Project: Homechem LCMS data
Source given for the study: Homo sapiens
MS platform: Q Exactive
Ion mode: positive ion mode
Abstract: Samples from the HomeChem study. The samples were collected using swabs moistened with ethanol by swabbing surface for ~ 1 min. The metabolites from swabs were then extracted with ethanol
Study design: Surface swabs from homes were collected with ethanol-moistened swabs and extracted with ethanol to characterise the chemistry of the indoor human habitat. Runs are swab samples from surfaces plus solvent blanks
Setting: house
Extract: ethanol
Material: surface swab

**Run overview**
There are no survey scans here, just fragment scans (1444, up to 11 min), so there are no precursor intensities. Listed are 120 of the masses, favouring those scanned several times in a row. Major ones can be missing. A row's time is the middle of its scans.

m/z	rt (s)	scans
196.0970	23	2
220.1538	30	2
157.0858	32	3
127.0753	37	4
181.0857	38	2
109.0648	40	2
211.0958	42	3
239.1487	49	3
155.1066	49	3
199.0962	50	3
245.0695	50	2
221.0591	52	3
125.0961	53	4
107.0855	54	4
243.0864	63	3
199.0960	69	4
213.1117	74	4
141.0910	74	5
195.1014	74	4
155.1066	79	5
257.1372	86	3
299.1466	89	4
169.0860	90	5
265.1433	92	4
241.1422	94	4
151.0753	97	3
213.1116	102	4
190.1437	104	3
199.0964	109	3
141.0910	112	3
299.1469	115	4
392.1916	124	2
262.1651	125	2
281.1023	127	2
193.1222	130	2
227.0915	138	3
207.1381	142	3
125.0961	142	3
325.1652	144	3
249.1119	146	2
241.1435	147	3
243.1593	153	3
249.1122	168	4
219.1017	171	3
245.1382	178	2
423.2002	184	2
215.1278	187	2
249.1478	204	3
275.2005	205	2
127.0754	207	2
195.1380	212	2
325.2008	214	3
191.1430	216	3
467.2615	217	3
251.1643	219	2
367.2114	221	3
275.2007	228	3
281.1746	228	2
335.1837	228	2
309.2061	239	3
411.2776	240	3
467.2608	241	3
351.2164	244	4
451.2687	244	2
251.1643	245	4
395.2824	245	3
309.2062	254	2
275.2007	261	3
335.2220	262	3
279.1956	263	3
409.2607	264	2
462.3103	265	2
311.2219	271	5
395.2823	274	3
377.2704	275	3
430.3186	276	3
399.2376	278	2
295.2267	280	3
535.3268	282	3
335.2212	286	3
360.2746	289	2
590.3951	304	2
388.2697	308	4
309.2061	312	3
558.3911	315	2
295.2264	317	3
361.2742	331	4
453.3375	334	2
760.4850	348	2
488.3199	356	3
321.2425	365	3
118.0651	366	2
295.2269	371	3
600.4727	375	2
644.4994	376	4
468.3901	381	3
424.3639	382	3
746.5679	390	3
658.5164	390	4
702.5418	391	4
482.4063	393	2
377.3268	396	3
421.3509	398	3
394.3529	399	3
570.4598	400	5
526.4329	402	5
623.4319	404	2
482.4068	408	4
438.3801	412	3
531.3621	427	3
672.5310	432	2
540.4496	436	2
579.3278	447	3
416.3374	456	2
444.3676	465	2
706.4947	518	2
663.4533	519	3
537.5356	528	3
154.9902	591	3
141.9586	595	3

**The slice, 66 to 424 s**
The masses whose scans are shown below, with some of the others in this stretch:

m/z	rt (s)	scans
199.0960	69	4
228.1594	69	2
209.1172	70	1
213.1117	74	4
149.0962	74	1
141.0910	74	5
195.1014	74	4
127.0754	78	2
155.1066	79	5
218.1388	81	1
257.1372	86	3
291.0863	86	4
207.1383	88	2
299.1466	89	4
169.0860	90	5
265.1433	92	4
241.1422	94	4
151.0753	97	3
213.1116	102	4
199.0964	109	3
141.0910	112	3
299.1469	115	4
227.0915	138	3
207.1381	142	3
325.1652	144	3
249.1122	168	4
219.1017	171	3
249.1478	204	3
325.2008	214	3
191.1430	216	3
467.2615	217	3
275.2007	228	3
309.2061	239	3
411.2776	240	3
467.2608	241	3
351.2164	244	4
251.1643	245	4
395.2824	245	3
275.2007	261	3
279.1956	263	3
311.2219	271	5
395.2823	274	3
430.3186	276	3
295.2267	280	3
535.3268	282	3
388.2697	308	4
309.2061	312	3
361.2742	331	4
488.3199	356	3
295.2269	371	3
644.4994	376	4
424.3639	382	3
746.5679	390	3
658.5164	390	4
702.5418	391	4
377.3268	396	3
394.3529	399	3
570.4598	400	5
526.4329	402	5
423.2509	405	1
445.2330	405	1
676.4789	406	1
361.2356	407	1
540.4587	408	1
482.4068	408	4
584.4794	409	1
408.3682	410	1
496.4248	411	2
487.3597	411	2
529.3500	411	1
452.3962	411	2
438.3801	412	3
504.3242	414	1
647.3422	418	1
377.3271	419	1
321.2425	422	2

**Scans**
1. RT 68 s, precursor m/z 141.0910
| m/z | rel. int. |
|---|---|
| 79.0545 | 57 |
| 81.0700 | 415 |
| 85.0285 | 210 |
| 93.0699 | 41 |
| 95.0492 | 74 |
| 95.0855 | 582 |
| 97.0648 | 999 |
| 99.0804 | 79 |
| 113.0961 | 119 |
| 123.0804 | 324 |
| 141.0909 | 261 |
Composition C8H13O2+; not identified further.
Possible structures (probability): 3-(oxan-2-yl)propanoic acid, O=C(O)CCC1CCCCO1 as [M+H-H2O]+ 22%; Dimedone, CC1(C)CC(=O)CC(=O)C1 as [M+H]+ 10%; 5-(1-hydroxy-2-methylpropyl)oxolan-2-one, CC(C)C(O)C1CCC(=O)O1 as [M+H-H2O]+ 6%; something else 62%
Peaks: 79.0545 = C6H7+ loss of C2H6O2; 81.0700 = C6H9+ loss of C2H4O2; 85.0285 = C4H5O2+ loss of C4H8; 93.0699 = C7H9+ loss of CH4O2; 95.0492 = C6H7O+ loss of C2H6O; 95.0855 = C7H11+ loss of CH2O2; 97.0648 = C6H9O+ loss of C2H4O; 99.0804 = C6H11O+ loss of C2H2O; 113.0961 = C7H13O+ loss of CO; 141.0909 = precursor

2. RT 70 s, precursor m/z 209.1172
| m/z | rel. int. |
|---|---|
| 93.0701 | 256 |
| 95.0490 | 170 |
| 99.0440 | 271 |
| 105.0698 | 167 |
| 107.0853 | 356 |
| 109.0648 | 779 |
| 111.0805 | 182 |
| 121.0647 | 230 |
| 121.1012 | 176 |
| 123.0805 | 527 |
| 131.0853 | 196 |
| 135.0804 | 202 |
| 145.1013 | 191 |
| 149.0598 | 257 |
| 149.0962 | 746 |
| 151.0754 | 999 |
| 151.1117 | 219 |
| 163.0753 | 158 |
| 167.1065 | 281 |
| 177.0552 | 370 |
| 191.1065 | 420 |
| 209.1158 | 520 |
Composition C12H17O3+; not identified further.
Peaks: 93.0701 = C7H9+ loss of C5H8O3; 95.0490 = C6H7O+ loss of C6H10O2; 99.0440 = C5H7O2+ loss of C7H10O; 105.0698 = C8H9+ loss of C4H8O3; 107.0853 = C8H11+ loss of C4H6O3; 109.0648 = C7H9O+ loss of C5H8O2; 111.0805 = C7H11O+ loss of C5H6O2; 121.0647 = C8H9O+ loss of C4H8O2; 131.0853 = C10H11+ loss of C2H6O3; 145.1013 = C11H13+ loss of CH2O2 + H2O; 149.0598 = C9H9O2+ loss of C3H8O; 149.0962 = C10H13O+ loss of C2H4O2; 151.0754 = C9H11O2+ loss of C3H6O; 151.1117 = C10H15O+ loss of C2H2O2; 163.0753 = C10H11O2+ loss of C2H6O; 167.1065 = C10H15O2+ loss of C2H2O; 191.1065 = C12H15O2+ loss of H2O; 209.1158 = precursor

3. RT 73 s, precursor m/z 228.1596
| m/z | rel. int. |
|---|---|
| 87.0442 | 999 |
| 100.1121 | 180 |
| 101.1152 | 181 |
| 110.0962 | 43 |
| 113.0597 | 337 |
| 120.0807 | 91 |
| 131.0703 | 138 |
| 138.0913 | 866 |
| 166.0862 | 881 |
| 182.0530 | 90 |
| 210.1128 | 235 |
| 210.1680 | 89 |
Composition C12H22NO3+; not identified further.
Peaks: 87.0442 = C4H7O2+ loss of C8H15NO; 100.1121 = C6H14N+ loss of C6H8O3; 110.0962 = C7H12N+ loss of C5H10O3; 113.0597 = C6H9O2+ loss of C6H13NO; 120.0807 = C8H10N+; 131.0703 = C6H11O3+ loss of C6H11N; 138.0913 = C8H12NO+ loss of C4H10O2; 166.0862 = C9H12NO2+

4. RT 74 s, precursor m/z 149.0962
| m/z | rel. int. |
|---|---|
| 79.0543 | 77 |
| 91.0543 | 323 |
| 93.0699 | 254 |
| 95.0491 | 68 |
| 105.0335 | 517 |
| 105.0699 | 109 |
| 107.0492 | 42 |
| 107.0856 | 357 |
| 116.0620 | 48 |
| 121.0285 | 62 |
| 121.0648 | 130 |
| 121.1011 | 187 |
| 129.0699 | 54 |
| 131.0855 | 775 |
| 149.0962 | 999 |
Composition C10H13O+; not identified further.
Peaks: 79.0543 = C6H7+ loss of C4H6O; 91.0543 = C7H7+ loss of C3H6O; 93.0699 = C7H9+ loss of C3H4O; 95.0491 = C6H7O+ loss of C4H6; 105.0335 = C7H5O+ loss of C3H8; 105.0699 = C8H9+ loss of C2H4O; 107.0492 = C7H7O+ loss of C3H6; 107.0856 = C8H11+ loss of C2H2O; 121.0648 = C8H9O+ loss of C2H4; 131.0855 = C10H11+ loss of H2O; 149.0962 = precursor

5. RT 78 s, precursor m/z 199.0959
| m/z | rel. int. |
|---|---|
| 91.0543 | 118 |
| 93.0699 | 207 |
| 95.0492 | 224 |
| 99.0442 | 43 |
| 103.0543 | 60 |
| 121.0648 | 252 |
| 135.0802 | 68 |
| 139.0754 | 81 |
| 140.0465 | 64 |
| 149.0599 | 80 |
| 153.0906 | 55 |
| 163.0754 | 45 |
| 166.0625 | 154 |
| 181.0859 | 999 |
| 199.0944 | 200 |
Likely formula C10H14O4 ([M+H]+, ion C10H15O4+).
Peaks: 91.0543 = C7H7+ loss of C3H8O4; 93.0699 = C7H9+ loss of C3H6O4; 95.0492 = C6H7O+ loss of C4H8O3; 99.0442 = C5H7O2+ loss of C5H8O2; 103.0543 = C8H7+; 121.0648 = C8H9O+ loss of C2H6O3; 139.0754 = C8H11O2+ loss of C2H4O2; 149.0599 = C9H9O2+; 153.0906 = C9H13O2+ loss of CH2O2; 163.0754 = C10H11O2+ loss of 2 H2O; 166.0625 = C9H10O3+•; 181.0859 = C10H13O3+ loss of H2O; 199.0944 = precursor

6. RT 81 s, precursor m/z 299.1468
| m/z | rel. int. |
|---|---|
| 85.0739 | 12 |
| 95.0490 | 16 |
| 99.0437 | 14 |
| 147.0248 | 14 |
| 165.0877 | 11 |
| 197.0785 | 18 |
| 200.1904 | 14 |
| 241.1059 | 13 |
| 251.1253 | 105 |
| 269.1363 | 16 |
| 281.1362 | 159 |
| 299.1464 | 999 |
Likely formula C13H24O6 ([M+Na]+, ion C13H24NaO6+).
Peaks: 95.0490 = C6H7O+; 99.0437 = C5H7O2+; 165.0877 = C8H14NaO2+ loss of C5H10O4; 197.0785 = C8H14NaO4+ loss of C5H10O2; 251.1253 = C12H20NaO4+ loss of CH4O2; 269.1363 = C12H22NaO5+ loss of CH2O; 281.1362 = C13H22NaO5+ loss of H2O; 299.1464 = precursor

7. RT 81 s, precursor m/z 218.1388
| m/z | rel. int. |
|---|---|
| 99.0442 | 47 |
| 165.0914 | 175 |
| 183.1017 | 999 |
Composition C10H20NO4+; not identified further.
Possible structures for C10H16O4 [M+NH4]+ (probability): 4-(2,2-dimethyl-5-oxooxolan-3-yl)butanoic acid, CC1(C)OC(=O)CC1CCCC(=O)O 7%; 2-(5-methyloxolan-2-yl)oxolane-3-carboxylic acid, CC1CCC(C2OCCC2C(=O)O)O1 3%; something else 90%
Peaks: 99.0442 = C5H7O2+ loss of C5H13NO2; 165.0914 = C10H13O2+ loss of 2 H2O + NH3; 183.1017 = C10H15O3+ loss of H2O + NH3

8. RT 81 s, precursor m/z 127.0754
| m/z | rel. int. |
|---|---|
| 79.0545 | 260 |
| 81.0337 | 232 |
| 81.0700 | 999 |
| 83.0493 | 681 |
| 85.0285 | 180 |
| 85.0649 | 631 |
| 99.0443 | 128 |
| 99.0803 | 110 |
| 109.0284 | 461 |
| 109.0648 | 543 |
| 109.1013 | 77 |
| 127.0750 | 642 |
Composition C7H11O2+; not identified further.
Peaks: 79.0545 = C6H7+ loss of CH4O2; 81.0337 = C5H5O+ loss of C2H6O; 81.0700 = C6H9+ loss of CH2O2; 83.0493 = C5H7O+ loss of C2H4O; 85.0285 = C4H5O2+ loss of C3H6; 85.0649 = C5H9O+ loss of C2H2O; 99.0443 = C5H7O2+ loss of C2H4; 99.0803 = C6H11O+ loss of CO; 109.0648 = C7H9O+ loss of H2O; 127.0750 = precursor

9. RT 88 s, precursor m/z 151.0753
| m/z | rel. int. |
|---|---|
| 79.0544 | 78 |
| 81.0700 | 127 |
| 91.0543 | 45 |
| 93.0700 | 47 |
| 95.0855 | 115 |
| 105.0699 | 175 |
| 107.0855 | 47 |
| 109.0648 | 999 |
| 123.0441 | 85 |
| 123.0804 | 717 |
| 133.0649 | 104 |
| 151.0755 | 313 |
Composition C9H11O2+; not identified further.
Peaks: 79.0544 = C6H7+ loss of C3H4O2; 81.0700 = C6H9+ loss of C3H2O2; 91.0543 = C7H7+ loss of C2H4O2; 93.0700 = C7H9+ loss of C2H2O2; 95.0855 = C7H11+ loss of C2O2; 105.0699 = C8H9+ loss of CH2O2; 107.0855 = C8H11+ loss of CO2; 109.0648 = C7H9O+ loss of C2H2O; 123.0441 = C7H7O2+ loss of C2H4; 133.0649 = C9H9O+ loss of H2O; 151.0755 = precursor

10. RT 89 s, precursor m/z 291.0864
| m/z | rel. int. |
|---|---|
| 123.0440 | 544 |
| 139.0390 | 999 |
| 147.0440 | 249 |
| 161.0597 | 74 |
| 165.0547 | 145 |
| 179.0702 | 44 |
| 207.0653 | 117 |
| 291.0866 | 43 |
Neutral formula C15H14O6 ([M+H]+); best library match epicatechin, SMILES c1c(O)cc(O)c2c1OC(c1ccc(O)c(O)c1)C(O)C2. The spectrum does not separate it from 3`,4,4`,5,7-Pentahydroxyflavan (Oc1cc(O)c2c(c1)OC(c1ccc(O)c(O)c1)CC2O). Compound class: Phenylpropanoids and polyketides > Flavonoids.
Peaks: 123.0440 = C7H7O2+ loss of C8H8O4; 139.0390 = C7H7O3+ loss of C8H8O3; 147.0440 = C9H7O2+ loss of C6H8O4; 161.0597 = C10H9O2+ loss of C5H6O4; 165.0547 = C9H9O3+ loss of C6H6O3; 179.0702 = C10H11O3+ loss of C5H4O3; 207.0653 = C11H11O4+ loss of C4H4O2; 291.0866 = precursor

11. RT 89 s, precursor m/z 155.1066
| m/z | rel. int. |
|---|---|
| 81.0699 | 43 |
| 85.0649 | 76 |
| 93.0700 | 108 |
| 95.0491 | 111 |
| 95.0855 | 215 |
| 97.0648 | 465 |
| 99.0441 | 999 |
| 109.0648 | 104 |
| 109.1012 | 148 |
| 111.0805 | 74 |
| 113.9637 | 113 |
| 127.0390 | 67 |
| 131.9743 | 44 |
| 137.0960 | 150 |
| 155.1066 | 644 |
Composition C9H15O2+; not identified further.
Peaks: 81.0699 = C6H9+ loss of C3H6O2; 85.0649 = C5H9O+ loss of C4H6O; 93.0700 = C7H9+ loss of C2H6O2; 95.0491 = C6H7O+ loss of C3H8O; 95.0855 = C7H11+ loss of C2H4O2; 97.0648 = C6H9O+ loss of C3H6O; 99.0441 = C5H7O2+ loss of C4H8; 109.0648 = C7H9O+ loss of C2H6O; 109.1012 = C8H13+ loss of CH2O2; 111.0805 = C7H11O+ loss of C2H4O; 137.0960 = C9H13O+ loss of H2O; 155.1066 = precursor

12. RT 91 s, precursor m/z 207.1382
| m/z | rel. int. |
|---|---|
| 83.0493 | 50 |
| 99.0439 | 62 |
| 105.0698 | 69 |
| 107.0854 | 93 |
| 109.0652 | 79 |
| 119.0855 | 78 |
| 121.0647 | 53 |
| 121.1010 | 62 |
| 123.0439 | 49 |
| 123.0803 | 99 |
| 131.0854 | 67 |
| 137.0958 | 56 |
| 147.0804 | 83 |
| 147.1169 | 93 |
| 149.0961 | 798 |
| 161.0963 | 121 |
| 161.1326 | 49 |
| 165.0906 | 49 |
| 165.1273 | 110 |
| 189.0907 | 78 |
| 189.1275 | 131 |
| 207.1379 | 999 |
Likely formula C13H18O2 ([M+H]+, ion C13H19O2+).
Possible structures for C13H18O2 [M+H]+ (probability): 4-Oxo-b-ionone, CC(=O)C=CC1=C(C)C(=O)CCC1(C)C 7%; CC1=CCC2(O1)C(C)=CC(=O)CC2(C)C 6%; 3,5,5-trimethyl-4-[(E)-3-oxobut-1-enyl]cyclohex-3-en-1-one, CC(=O)C=CC1=C(C)CC(=O)CC1(C)C 5%; something else 82%
Peaks: 83.0493 = C5H7O+ loss of C8H12O; 99.0439 = C5H7O2+ loss of C8H12; 105.0698 = C8H9+ loss of C5H10O2; 107.0854 = C8H11+ loss of C5H8O2; 109.0652 = C7H9O+ loss of C6H10O; 119.0855 = C9H11+ loss of C4H8O2; 121.0647 = C8H9O+ loss of C5H10O; 123.0439 = C7H7O2+ loss of C6H12; 131.0854 = C10H11+ loss of C3H8O2; 137.0958 = C9H13O+ loss of C4H6O; 147.0804 = C10H11O+ loss of C3H8O; 147.1169 = C11H15+ loss of C2H4O2; 149.0961 = C10H13O+ loss of C3H6O; 161.0963 = C11H13O+ loss of C2H6O; 161.1326 = C12H17+ loss of CH2O2; 165.0906 = C10H13O2+ loss of C3H6; 165.1273 = C11H17O+ loss of C2H2O; 189.1275 = C13H17O+ loss of H2O; 207.1379 = precursor

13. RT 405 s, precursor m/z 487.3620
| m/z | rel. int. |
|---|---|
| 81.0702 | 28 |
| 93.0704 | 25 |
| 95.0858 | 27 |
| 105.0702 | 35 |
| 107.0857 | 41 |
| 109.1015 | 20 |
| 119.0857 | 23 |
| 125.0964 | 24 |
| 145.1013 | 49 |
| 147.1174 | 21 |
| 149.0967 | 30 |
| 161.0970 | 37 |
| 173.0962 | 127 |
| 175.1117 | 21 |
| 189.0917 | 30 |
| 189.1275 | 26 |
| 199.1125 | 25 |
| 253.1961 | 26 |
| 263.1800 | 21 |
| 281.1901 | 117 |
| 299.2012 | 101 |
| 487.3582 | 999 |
Ion formula probably C25H52NaO7+. Another ion of the same compound would help confirm this.
Peaks: 81.0702 = C6H9+; 93.0704 = C7H9+; 95.0858 = C7H11+; 105.0702 = C8H9+; 107.0857 = C8H11+; 109.1015 = C8H13+; 119.0857 = C9H11+; 145.1013 = C11H13+; 147.1174 = C11H15+; 149.0967 = C10H13O+; 161.0970 = C11H13O+; 173.0962 = C12H13O+; 175.1117 = C12H15O+; 189.1275 = C13H17O+; 487.3582 = precursor

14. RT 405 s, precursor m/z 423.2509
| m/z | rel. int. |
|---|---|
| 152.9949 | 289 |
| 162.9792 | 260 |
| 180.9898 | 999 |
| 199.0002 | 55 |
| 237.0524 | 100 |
Tentatively dibutyl 2-dibutoxyphosphorylbutanedioate, CCCCOC(=O)CC(C(=O)OCCCC)P(=O)(OCCCC)OCCCC (C20H39O7P, [M+H]+). Likely class: Organic phosphonic acids and derivatives.
Possible structures for C20H39O7P [M+H]+ (probability): dibutyl 2-dibutoxyphosphorylbutanedioate, CCCCOC(=O)CC(C(=O)OCCCC)P(=O)(OCCCC)OCCCC 63%; something else 37%
Peaks: 152.9949 = C3H6O5P+; 162.9792 = C4H4O5P+; 180.9898 = C4H6O6P+; 199.0002 = C4H8O7P+; 237.0524 = C8H14O6P+ loss of C12H26O

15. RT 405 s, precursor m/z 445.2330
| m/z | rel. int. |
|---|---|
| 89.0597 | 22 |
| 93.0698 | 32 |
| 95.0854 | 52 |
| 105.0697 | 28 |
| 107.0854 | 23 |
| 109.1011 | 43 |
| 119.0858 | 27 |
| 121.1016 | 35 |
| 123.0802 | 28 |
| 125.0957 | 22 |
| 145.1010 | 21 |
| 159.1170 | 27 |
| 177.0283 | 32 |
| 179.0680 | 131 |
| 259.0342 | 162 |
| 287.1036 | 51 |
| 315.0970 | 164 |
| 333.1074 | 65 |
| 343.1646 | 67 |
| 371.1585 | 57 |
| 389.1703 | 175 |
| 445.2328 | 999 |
Appears at about the same time as scan 14, and together they fit one molecule, C20H39O7P, as [M+H]+ there and [M+Na]+ here. Tentatively dibutyl 2-dibutoxyphosphorylbutanedioate, CCCCOC(=O)CC(C(=O)OCCCC)P(=O)(OCCCC)OCCCC (C20H39O7P, [M+Na]+). Likely class: Organic phosphonic acids and derivatives.
Possible structures for C20H39O7P [M+Na]+ (probability): dibutyl 2-dibutoxyphosphorylbutanedioate, CCCCOC(=O)CC(C(=O)OCCCC)P(=O)(OCCCC)OCCCC 50%; CC(C)COC(=O)CC(C(=O)OCC(C)C)P(=O)(OCC(C)C)OCC(C)C (in silico) 6%; something else 44%
Peaks: 89.0597 = C4H9O2+; 93.0698 = C7H9+; 95.0854 = C7H11+; 105.0697 = C8H9+; 107.0854 = C8H11+; 109.1011 = C8H13+; 119.0858 = C9H11+; 145.1010 = C11H13+; 159.1170 = C12H15+; 177.0283 = C4H11NaO4P+; 179.0680 = C8H12NaO3+; 259.0342 = C8H13NaO6P+ loss of C12H26O; 315.0970 = C12H21NaO6P+ loss of C8H18O; 333.1074 = C12H23NaO7P+ loss of C8H16; 343.1646 = C15H29NaO5P+ loss of C5H10O2; 371.1585 = C16H29NaO6P+ loss of C4H10O; 389.1703 = C16H31NaO7P+ loss of C4H8; 445.2328 = precursor

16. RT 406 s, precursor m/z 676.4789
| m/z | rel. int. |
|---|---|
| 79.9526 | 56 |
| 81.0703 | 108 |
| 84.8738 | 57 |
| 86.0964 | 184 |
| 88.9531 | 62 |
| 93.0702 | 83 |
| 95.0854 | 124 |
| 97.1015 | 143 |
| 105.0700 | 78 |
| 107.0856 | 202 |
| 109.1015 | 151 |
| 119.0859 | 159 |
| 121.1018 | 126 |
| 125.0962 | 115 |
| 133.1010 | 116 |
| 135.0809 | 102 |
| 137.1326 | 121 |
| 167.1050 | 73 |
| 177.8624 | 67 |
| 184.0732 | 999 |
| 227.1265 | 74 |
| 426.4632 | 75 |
Ranked ion formulas (unconfirmed): C39H66NO8+ 0.76. Top candidate: [M+H]+ of C39H65NO8. If C39H66NO8+: fragments: 137.1326 C10H17+, 133.1010 C10H13+, 119.0859 C9H11+, 109.1015 C8H13+, 107.0856 C8H11+, 105.0700 C8H9+, 97.1015 C7H13+, 95.0854 C7H11+, 93.0702 C7H9+, 86.0964 C5H12N+, 81.0703 C6H9+.

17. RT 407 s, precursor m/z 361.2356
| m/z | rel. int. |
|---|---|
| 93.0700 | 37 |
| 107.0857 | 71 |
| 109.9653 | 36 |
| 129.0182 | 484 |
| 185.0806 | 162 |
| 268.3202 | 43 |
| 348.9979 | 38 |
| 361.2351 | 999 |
Likely formula C20H34O4 ([M+Na]+, ion C20H34NaO4+). A better scan would help confirm this.
Possible structures for C20H34O4 [M+Na]+ (probability): aphidicolin, CC1(CO)C(O)CCC2(C)C1CCC1CC3CC12CCC3(O)CO 39%; CC1CCC2C(C)(CO)C(O)CCC2(C)C12CCC1(CCOC1)O2 8%; Kirenol, CC1(C(O)CO)C=C2CCC3C(C)(CO)CC(O)CC3(C)C2CC1 6%; something else 47%
Peaks: 93.0700 = C7H9+; 107.0857 = C8H11+; 129.0182 = C5H5O4+; 185.0806 = C9H13O4+ loss of C11H21Na; 361.2351 = precursor

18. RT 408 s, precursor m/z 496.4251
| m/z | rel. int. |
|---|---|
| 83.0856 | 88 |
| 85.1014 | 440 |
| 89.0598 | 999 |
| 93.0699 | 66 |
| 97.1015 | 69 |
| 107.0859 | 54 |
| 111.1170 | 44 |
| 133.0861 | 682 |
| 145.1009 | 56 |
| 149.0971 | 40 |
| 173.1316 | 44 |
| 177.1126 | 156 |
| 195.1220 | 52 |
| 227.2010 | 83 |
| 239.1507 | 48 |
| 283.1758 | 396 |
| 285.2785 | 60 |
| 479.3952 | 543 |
Low-mass fragments fit 145.1009 C11H13+, 133.0861 C6H13O3+, 107.0859 C8H11+, 97.1015 C7H13+, 93.0699 C7H9+, 89.0598 C4H9O2+, 85.1014 C6H13+, 83.0856 C6H11+. Possible markers: 133.0861 (polyethylene glycol unit), 89.0598 (polyethylene glycol unit).

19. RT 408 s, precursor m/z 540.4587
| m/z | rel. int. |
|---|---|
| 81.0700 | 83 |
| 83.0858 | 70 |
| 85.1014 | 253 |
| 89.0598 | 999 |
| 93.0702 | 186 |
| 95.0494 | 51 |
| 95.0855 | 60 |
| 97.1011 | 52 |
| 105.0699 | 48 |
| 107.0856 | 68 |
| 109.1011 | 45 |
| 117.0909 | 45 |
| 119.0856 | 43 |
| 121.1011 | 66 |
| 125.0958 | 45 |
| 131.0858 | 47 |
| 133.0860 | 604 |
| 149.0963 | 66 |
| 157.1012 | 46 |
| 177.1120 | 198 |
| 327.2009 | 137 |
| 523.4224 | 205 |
Low-mass fragments fit 149.0963 C10H13O+, 133.0860 C6H13O3+, 107.0856 C8H11+, 97.1011 C7H13+, 95.0855 C7H11+, 95.0494 C6H7O+, 93.0702 C7H9+, 89.0598 C4H9O2+, 85.1014 C6H13+, 83.0858 C6H11+, 81.0700 C6H9+. Possible markers: 133.0860 (polyethylene glycol unit), 89.0598 (polyethylene glycol unit).

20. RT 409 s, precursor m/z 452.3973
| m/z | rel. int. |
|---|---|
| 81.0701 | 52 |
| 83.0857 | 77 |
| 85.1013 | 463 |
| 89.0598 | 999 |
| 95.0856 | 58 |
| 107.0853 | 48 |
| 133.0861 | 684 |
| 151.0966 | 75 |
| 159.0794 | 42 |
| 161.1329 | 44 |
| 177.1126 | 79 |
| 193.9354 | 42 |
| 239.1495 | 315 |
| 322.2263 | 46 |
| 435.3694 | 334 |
[M+NH4]+ of C24H50O6; a weak lead is CCCCCCCCCCCCCCOCCOCCOCCOCCOCCO or something close to it. Likely class: Organooxygen compounds.
Peaks: 81.0701 = C6H9+; 83.0857 = C6H11+; 85.1013 = C6H13+; 95.0856 = C7H11+; 107.0853 = C8H11+; 151.0966 = C6H15O4+; 161.1329 = C12H17+; 239.1495 = C10H23O6+; 435.3694 = C24H51O6+ loss of NH3

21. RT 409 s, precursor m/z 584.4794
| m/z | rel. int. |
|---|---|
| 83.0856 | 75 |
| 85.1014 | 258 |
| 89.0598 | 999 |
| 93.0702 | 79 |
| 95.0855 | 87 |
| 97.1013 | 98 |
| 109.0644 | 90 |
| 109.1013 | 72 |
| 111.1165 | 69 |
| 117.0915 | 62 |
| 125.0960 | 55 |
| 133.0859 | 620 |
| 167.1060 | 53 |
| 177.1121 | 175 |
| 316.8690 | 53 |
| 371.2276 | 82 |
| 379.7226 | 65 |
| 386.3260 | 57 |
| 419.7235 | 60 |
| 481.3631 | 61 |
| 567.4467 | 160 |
Low-mass fragments fit 133.0859 C6H13O3+, 117.0915 C6H13O2+, 111.1165 C8H15+, 109.1013 C8H13+, 97.1013 C7H13+, 95.0855 C7H11+, 93.0702 C7H9+, 89.0598 C4H9O2+, 85.1014 C6H13+, 83.0856 C6H11+. Possible markers: 133.0859 (polyethylene glycol unit), 89.0598 (polyethylene glycol unit).

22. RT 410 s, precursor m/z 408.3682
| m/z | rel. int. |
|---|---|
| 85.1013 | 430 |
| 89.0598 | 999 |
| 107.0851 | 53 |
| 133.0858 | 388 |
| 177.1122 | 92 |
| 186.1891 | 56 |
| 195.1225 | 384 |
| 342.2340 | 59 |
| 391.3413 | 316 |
[M+NH4]+ of C22H46O5; a weak lead is 2-[2-[2-(2-tetradecoxyethoxy)ethoxy]ethoxy]ethanol, CCCCCCCCCCCCCCOCCOCCOCCOCCO or something close to it. Likely class: Organooxygen compounds.
Peaks: 85.1013 = C6H13+; 107.0851 = C8H11+; 195.1225 = C8H19O5+; 391.3413 = C22H47O5+ loss of NH3

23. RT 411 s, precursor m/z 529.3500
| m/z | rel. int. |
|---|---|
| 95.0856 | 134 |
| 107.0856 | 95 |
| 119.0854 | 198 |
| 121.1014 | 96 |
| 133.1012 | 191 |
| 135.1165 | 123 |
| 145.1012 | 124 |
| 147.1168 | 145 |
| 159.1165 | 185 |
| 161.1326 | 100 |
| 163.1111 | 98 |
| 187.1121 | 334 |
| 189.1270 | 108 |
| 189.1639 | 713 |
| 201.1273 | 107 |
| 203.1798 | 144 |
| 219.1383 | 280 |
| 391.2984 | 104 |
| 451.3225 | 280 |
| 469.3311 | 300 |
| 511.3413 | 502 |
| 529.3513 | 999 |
Ion formula probably C30H50NaO6+. A better scan would help confirm this.
Peaks: 95.0856 = C7H11+; 107.0856 = C8H11+; 119.0854 = C9H11+; 133.1012 = C10H13+; 135.1165 = C10H15+; 145.1012 = C11H13+; 147.1168 = C11H15+; 159.1165 = C12H15+; 161.1326 = C12H17+; 163.1111 = C11H15O+; 187.1121 = C13H15O+; 189.1270 = C13H17O+; 189.1639 = C14H21+; 201.1273 = C14H17O+; 203.1798 = C15H23+; 219.1383 = C14H19O2+; 451.3225 = C30H43O3+; 469.3311 = C30H45O4+; 511.3413 = C30H48NaO5+ loss of H2O; 529.3513 = precursor

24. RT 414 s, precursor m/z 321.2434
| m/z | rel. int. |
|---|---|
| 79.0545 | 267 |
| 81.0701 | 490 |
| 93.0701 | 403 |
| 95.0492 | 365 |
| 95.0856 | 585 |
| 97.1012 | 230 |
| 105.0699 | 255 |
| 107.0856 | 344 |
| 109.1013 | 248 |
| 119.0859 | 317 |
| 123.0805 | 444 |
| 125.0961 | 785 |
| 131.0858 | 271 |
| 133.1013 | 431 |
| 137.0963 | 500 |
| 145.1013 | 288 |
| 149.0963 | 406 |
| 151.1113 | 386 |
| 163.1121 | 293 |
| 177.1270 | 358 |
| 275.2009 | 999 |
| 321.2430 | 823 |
A weak lead: FA 18:4;O ethyl ester, C20H32O3, [M+H]+.
Peaks: 79.0545 = C6H7+; 81.0701 = C6H9+; 93.0701 = C7H9+; 95.0492 = C6H7O+; 95.0856 = C7H11+; 97.1012 = C7H13+; 105.0699 = C8H9+; 107.0856 = C8H11+; 109.1013 = C8H13+; 119.0859 = C9H11+; 131.0858 = C10H11+ loss of C10H22O3; 133.1013 = C10H13+ loss of C10H20O3; 137.0963 = C9H13O+ loss of C11H20O2; 145.1013 = C11H13+ loss of C9H20O3; 149.0963 = C10H13O+ loss of C10H20O2; 151.1113 = C10H15O+ loss of C10H18O2; 163.1121 = C11H15O+ loss of C9H18O2; 177.1270 = C12H17O+ loss of C8H16O2; 275.2009 = C18H27O2+ loss of C2H6O; 321.2430 = precursor

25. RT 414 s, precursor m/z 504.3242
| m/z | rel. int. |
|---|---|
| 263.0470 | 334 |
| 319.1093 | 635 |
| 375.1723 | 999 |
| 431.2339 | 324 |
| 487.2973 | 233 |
Tentatively CC(C)(C)c1cc2c(c(C(C)(C)C)c1)OP(=O)(O)Oc1c(cc(C(C)(C)C)cc1C(C)(C)C)C2 (C29H43O4P, [M+NH4]+).
Possible structures for C29H43O4P [M+NH4]+ (probability): CC(C)(C)c1cc2c(c(C(C)(C)C)c1)OP(=O)(O)Oc1c(cc(C(C)(C)C)cc1C(C)(C)C)C2 63%; something else 37%
Peaks: 263.0470 = C13H12O4P+; 319.1093 = C17H20O4P+ loss of C12H27N; 375.1723 = C21H28O4P+ loss of C8H19N; 431.2339 = C25H36O4P+ loss of C4H11N; 487.2973 = C29H44O4P+ loss of NH3

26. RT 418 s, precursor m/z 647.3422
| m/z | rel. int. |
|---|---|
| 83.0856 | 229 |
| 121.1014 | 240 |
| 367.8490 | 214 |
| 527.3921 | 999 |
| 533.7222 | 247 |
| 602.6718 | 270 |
Low-mass fragments fit 83.0856 C6H11+.

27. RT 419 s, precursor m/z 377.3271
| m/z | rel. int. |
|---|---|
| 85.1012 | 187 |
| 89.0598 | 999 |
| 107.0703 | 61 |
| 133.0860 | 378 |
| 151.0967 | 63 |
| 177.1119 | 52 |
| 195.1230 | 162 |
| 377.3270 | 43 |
[M+H]+ of C21H44O5; a weak lead is 2-[2-[2-(2-tridecoxyethoxy)ethoxy]ethoxy]ethanol, CCCCCCCCCCCCCOCCOCCOCCOCCO or something close to it. Likely class: Organooxygen compounds.
Peaks: 85.1012 = C6H13+; 107.0703 = C4H11O3+; 151.0967 = C6H15O4+; 195.1230 = C8H19O5+ loss of C13H26; 377.3270 = precursor

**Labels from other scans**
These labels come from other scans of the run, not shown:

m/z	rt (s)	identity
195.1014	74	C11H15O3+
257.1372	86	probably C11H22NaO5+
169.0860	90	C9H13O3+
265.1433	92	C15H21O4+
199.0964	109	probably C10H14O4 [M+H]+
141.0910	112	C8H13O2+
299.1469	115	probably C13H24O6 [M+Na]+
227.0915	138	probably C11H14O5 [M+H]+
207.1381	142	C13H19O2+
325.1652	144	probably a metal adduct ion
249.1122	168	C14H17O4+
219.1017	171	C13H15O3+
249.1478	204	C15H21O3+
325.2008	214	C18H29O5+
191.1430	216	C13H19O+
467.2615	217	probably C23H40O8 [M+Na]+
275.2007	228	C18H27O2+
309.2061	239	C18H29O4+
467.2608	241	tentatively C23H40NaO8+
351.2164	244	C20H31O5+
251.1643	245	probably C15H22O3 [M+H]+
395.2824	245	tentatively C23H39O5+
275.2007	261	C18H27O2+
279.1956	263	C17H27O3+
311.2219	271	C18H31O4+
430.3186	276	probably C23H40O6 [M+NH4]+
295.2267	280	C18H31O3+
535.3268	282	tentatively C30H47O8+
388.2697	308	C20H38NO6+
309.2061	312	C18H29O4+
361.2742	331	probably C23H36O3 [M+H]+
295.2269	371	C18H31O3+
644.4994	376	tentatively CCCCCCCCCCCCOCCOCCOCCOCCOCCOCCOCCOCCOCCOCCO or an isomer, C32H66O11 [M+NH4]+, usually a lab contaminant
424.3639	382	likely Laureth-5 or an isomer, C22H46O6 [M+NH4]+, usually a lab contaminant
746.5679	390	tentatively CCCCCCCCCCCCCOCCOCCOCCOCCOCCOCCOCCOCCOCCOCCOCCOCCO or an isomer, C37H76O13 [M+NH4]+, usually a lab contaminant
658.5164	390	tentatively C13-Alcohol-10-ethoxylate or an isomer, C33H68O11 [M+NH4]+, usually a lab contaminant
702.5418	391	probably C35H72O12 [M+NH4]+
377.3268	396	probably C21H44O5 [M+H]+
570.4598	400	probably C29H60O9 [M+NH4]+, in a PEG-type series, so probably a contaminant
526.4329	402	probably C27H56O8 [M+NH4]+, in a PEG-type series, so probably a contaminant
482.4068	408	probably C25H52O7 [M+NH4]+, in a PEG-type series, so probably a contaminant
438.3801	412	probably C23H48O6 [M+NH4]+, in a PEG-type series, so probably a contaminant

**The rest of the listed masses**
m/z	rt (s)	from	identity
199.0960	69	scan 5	probably C10H14O4 [M+H]+
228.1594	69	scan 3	C12H22NO3+
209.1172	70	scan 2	C12H17O3+
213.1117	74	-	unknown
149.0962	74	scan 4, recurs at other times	C10H13O+ (perhaps background, or a peak's tail)
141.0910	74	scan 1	C8H13O2+
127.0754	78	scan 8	C7H11O2+
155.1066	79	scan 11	C9H15O2+
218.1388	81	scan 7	C10H20NO4+
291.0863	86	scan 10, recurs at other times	putatively epicatechin or an isomer, C15H14O6 [M+H]+ (perhaps background, or a peak's tail)
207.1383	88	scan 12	probably C13H18O2 [M+H]+
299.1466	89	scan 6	probably C13H24O6 [M+Na]+
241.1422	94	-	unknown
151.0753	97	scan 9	C9H11O2+
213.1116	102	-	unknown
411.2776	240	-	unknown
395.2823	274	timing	probably [M+H-H2O]+ of the molecule that gives 430.3186 (C23H40O6)
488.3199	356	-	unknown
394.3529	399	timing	probably [M+NH4]+ of the molecule that gives 377.3268 (C21H44O5)
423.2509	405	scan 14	tentatively dibutyl 2-dibutoxyphosphorylbutanedioate, C20H39O7P [M+H]+, usually a lab contaminant
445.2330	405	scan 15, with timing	probably [M+Na]+ of the molecule that gives 423.2509 (tentatively dibutyl 2-dibutoxyphosphorylbutanedioate), usually a lab contaminant
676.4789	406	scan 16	unknown
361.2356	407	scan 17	probably C20H34O4 [M+Na]+
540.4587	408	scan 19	unknown
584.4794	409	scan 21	unknown
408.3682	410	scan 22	tentatively 2-[2-[2-(2-tetradecoxyethoxy)ethoxy]ethoxy]ethanol or an isomer, C22H46O5 [M+NH4]+, usually a lab contaminant
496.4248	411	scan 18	unknown
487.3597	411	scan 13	tentatively C25H52NaO7+
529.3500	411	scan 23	tentatively C30H50NaO6+
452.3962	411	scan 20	tentatively CCCCCCCCCCCCCCOCCOCCOCCOCCOCCO or an isomer, C24H50O6 [M+NH4]+, usually a lab contaminant
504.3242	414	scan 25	tentatively CC(C)(C)c1cc2c(c(C(C)(C)C)c1)OP(=O)(O)Oc1c(cc(C(C)(C)C)cc1C(C)(C)C)C2, C29H43O4P [M+NH4]+, usually a lab contaminant
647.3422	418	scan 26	unknown
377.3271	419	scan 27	tentatively 2-[2-[2-(2-tridecoxyethoxy)ethoxy]ethoxy]ethanol or an isomer, C21H44O5 [M+H]+, usually a lab contaminant
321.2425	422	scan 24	tentatively FA 18:4;O ethyl ester, C20H32O3 [M+H]+

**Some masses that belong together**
- At 276 s, 2 masses probably come from one molecule, C23H40O6: 430.3186 [M+NH4]+ and 395.2823 [M+H-H2O]+.
- At 396 s, 2 masses probably come from one molecule, C21H44O5: 377.3268 [M+H]+ and 394.3529 [M+NH4]+.
- At 405 s, 2 masses probably come from one molecule, tentatively dibutyl 2-dibutoxyphosphorylbutanedioate (C20H39O7P), usually a lab contaminant: 423.2509 [M+H]+ and 445.2330 [M+Na]+.